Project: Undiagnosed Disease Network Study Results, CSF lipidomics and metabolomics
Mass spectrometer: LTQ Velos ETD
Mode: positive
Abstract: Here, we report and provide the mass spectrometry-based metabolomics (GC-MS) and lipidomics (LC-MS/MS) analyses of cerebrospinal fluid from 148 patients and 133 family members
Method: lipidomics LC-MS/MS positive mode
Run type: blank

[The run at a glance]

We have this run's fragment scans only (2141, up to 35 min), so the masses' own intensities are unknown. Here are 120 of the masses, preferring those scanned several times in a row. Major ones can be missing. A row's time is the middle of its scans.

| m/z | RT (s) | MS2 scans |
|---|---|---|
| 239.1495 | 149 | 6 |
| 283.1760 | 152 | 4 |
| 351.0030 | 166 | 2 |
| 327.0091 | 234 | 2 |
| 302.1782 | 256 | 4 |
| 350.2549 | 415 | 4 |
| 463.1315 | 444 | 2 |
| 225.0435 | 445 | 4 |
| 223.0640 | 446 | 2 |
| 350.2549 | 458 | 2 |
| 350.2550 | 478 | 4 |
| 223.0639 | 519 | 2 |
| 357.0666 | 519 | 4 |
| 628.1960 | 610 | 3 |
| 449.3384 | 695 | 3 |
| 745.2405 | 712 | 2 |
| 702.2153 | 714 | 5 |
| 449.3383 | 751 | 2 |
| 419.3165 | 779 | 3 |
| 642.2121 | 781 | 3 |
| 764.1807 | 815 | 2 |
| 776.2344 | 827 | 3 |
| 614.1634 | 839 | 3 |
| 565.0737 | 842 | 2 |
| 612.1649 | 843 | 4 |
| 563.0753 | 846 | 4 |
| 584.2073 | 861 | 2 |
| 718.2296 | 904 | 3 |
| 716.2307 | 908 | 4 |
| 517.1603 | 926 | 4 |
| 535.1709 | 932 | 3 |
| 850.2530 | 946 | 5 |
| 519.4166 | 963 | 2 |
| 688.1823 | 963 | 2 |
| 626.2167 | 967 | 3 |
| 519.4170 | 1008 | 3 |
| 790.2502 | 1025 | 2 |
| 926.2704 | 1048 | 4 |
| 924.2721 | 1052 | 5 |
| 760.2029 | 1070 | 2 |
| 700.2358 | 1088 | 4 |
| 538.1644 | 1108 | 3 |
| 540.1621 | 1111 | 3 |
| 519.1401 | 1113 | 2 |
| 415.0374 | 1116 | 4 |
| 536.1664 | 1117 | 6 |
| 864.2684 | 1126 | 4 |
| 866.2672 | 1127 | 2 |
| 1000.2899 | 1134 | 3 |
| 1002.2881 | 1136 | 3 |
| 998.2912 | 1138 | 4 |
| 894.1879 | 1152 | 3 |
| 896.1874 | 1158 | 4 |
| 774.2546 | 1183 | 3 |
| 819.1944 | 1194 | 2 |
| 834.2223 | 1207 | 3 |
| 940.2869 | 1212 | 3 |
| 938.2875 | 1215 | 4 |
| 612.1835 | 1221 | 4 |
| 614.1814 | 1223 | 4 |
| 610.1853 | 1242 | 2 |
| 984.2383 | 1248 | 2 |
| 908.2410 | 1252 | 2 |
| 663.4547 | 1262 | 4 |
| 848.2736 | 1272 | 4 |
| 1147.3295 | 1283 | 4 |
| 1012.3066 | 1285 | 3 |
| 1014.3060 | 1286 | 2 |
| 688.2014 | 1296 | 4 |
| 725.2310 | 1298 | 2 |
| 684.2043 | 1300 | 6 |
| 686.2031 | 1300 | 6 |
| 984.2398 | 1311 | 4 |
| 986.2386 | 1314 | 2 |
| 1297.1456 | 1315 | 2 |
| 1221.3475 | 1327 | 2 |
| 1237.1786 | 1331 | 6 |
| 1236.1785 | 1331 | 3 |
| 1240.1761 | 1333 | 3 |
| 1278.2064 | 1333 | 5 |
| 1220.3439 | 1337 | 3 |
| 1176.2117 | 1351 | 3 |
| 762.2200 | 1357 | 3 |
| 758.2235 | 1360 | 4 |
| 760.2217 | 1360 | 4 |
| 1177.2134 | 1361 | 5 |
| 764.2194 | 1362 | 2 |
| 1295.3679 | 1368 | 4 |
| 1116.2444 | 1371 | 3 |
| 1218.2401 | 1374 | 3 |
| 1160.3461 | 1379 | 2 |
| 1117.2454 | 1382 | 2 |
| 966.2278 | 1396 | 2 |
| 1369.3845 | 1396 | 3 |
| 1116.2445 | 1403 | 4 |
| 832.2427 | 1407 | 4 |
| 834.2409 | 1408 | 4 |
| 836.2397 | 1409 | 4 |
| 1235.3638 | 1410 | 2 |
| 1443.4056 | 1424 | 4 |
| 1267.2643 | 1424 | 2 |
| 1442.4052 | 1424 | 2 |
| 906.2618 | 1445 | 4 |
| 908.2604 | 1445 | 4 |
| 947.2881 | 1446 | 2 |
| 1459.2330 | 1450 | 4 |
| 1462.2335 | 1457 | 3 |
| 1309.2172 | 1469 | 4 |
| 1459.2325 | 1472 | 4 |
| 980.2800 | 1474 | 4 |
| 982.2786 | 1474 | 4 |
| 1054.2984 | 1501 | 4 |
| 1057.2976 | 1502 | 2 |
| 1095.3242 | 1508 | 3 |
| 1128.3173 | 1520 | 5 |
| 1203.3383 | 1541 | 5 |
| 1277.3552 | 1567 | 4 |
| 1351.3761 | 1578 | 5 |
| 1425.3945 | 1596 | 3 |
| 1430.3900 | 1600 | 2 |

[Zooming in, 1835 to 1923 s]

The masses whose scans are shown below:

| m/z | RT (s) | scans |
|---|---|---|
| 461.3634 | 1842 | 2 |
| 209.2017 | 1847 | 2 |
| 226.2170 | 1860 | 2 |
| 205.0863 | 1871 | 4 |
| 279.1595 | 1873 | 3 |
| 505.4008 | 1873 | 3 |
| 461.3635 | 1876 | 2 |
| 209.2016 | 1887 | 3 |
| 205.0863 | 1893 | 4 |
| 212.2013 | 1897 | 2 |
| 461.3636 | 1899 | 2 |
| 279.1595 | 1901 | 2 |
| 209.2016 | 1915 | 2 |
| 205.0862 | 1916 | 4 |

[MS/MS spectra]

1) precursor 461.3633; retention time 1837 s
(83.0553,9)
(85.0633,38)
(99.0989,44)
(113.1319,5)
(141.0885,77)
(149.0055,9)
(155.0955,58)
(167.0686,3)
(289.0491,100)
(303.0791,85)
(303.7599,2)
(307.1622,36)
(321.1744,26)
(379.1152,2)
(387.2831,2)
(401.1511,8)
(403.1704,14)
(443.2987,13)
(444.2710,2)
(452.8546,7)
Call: Best ion formula, uncertain: C29H49O4+. This ion alone may not settle the call. Much of the strong signal is not assigned to this ion.

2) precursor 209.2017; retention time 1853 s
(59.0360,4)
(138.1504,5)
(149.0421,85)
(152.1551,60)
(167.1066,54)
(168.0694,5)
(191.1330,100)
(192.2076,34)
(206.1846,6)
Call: Ion formula C13H25N2+; adduct and structure open. A better scan would help confirm this.

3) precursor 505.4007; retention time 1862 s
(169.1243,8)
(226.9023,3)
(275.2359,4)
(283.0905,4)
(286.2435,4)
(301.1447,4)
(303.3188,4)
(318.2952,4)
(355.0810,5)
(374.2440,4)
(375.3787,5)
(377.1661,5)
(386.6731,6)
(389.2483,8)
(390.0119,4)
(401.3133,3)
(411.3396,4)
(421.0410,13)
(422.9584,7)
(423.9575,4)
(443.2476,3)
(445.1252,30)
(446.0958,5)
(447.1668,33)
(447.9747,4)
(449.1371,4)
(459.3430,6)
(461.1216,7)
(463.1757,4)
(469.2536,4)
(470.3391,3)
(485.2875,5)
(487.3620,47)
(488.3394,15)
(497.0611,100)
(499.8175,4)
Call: Best ion formula, uncertain: C30H53N2O4+. A better scan would help confirm this.

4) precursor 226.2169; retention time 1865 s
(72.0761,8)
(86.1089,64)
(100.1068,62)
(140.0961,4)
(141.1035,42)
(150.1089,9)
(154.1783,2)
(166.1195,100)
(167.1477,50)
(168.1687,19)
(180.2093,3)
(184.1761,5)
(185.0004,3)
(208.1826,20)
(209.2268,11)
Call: Best ion formula, uncertain: C14H28NO+. A better scan would help confirm this.

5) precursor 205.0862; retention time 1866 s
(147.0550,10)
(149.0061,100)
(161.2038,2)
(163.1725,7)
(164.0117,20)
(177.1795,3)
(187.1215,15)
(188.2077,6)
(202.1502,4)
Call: Best ion formula, uncertain: C12H13O3+. A better scan would help confirm this. Much of the strong signal is not assigned to this ion.

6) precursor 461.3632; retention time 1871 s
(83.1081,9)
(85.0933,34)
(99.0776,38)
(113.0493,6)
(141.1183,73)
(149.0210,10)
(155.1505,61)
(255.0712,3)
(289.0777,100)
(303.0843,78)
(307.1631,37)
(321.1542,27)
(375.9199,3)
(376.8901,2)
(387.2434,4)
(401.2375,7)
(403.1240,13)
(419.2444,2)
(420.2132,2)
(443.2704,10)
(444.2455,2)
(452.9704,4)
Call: Best ion formula, uncertain: C29H49O4+. This ion alone may not settle the call. Much of the strong signal is not assigned to this ion.

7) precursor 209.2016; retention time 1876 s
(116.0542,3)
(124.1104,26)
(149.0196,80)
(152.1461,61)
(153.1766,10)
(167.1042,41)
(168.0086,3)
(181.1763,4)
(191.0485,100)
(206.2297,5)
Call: Best ion formula, uncertain: C13H25N2+. A better scan would help confirm this.

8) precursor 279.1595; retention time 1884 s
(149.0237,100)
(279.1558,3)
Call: Ion C16H23O4+, likely [M+H]+ of C16H22O4; structure open. Estimated probability 0.77. Likely class: Benzene and substituted derivatives.
Peak assignments:
149.0237 C8H5O3+
Ranked candidates for C16H22O4 [M+H]+:
Diisobutyl phthalate, CC(C)COC(=O)c1ccccc1C(=O)OCC(C)C, p=0.18
Octyl hydrogen phthalate, CCCCCCCCOC(=O)c1ccccc1C(=O)O, p=0.06
Dibutyl phthalate, CCCCOC(=O)c1ccccc1C(=O)OCCCC, p=0.06
none of these, p=0.70

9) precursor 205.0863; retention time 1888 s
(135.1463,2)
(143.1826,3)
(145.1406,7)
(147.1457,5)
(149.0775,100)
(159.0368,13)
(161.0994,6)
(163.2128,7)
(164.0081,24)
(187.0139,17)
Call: Best ion formula, uncertain: C12H13O3+. A better scan would help confirm this. Much of the strong signal is not assigned to this ion.

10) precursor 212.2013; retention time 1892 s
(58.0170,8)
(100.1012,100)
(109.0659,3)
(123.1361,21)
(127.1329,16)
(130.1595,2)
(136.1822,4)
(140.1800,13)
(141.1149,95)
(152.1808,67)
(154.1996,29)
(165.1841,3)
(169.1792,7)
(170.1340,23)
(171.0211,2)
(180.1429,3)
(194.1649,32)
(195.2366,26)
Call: Best ion formula, uncertain: C13H26NO+. A better scan would help confirm this.

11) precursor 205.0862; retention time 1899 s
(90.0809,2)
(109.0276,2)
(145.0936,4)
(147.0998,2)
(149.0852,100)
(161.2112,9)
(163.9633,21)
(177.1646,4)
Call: Best ion formula, uncertain: C12H13O3+. A better scan would help confirm this. Much of the strong signal is not assigned to this ion.

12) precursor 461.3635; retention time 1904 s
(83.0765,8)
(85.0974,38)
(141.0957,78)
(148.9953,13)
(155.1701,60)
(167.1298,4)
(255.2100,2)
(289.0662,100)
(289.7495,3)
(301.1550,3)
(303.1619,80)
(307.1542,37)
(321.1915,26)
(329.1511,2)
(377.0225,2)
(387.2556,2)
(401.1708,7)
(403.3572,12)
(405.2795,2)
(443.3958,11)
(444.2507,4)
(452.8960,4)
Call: Best ion formula, uncertain: C29H49O4+. This ion alone may not settle the call. Much of the strong signal is not assigned to this ion.

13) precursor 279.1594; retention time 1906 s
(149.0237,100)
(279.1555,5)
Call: Ion C16H23O4+, likely [M+H]+ of C16H22O4; structure open. Estimated probability 0.77. Likely class: Benzene and substituted derivatives.
Peak assignments:
149.0237 C8H5O3+
Ranked candidates for C16H22O4 [M+H]+:
Diisobutyl phthalate, CC(C)COC(=O)c1ccccc1C(=O)OCC(C)C, p=0.26
Octyl hydrogen phthalate, CCCCCCCCOC(=O)c1ccccc1C(=O)O, p=0.05
Dibutyl phthalate, CCCCOC(=O)c1ccccc1C(=O)OCCCC, p=0.05
none of these, p=0.64

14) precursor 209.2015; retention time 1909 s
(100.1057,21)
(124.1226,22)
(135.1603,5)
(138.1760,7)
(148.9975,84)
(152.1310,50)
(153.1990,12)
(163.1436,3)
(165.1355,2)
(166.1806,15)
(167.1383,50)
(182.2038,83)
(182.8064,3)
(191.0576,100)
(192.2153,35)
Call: Best ion formula, uncertain: C13H25N2+. A better scan would help confirm this.

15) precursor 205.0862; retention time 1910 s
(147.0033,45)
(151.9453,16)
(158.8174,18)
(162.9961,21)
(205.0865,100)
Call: Best ion formula, uncertain: C12H13O3+. A better scan would help confirm this.

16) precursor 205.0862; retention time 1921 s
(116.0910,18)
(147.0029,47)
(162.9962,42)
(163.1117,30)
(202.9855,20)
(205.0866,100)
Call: Best ion formula, uncertain: C12H13O3+. A better scan would help confirm this.

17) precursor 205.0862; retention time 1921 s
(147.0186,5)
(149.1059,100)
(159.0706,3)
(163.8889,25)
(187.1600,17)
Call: Best ion formula, uncertain: C12H13O3+. A better scan would help confirm this. Much of the strong signal is not assigned to this ion.

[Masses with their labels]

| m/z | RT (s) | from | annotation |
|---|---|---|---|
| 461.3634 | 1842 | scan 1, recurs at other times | tentatively C29H49O4+ (the spectrum may be mixed) (perhaps background, or a peak's tail) |
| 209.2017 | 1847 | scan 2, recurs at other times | probably C13H25N2+ (perhaps background, or a peak's tail) |
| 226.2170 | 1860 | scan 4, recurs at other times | tentatively C14H28NO+ (perhaps background, or a peak's tail) |
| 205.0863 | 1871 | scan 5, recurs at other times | tentatively C12H13O3+ (the spectrum may be mixed) (perhaps background, or a peak's tail) |
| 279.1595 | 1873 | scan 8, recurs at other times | probably C16H22O4 [M+H]+ (perhaps background, or a peak's tail) |
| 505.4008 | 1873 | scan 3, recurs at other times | tentatively C30H53N2O4+ (perhaps background, or a peak's tail) |
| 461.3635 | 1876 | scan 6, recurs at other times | tentatively C29H49O4+ (the spectrum may be mixed) (perhaps background, or a peak's tail) |
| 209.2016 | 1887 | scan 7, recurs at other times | tentatively C13H25N2+ (perhaps background, or a peak's tail) |
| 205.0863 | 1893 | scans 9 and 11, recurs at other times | tentatively C12H13O3+ (the spectrum may be mixed) (perhaps background, or a peak's tail) |
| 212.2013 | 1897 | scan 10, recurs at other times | tentatively C13H26NO+ (perhaps background, or a peak's tail) |
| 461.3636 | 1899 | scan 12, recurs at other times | tentatively C29H49O4+ (the spectrum may be mixed) (perhaps background, or a peak's tail) |
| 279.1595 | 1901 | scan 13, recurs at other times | probably C16H22O4 [M+H]+ (perhaps background, or a peak's tail) |
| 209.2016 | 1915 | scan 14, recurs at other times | tentatively C13H25N2+ (perhaps background, or a peak's tail) |
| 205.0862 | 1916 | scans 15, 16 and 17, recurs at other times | tentatively C12H13O3+ (perhaps background, or a peak's tail) |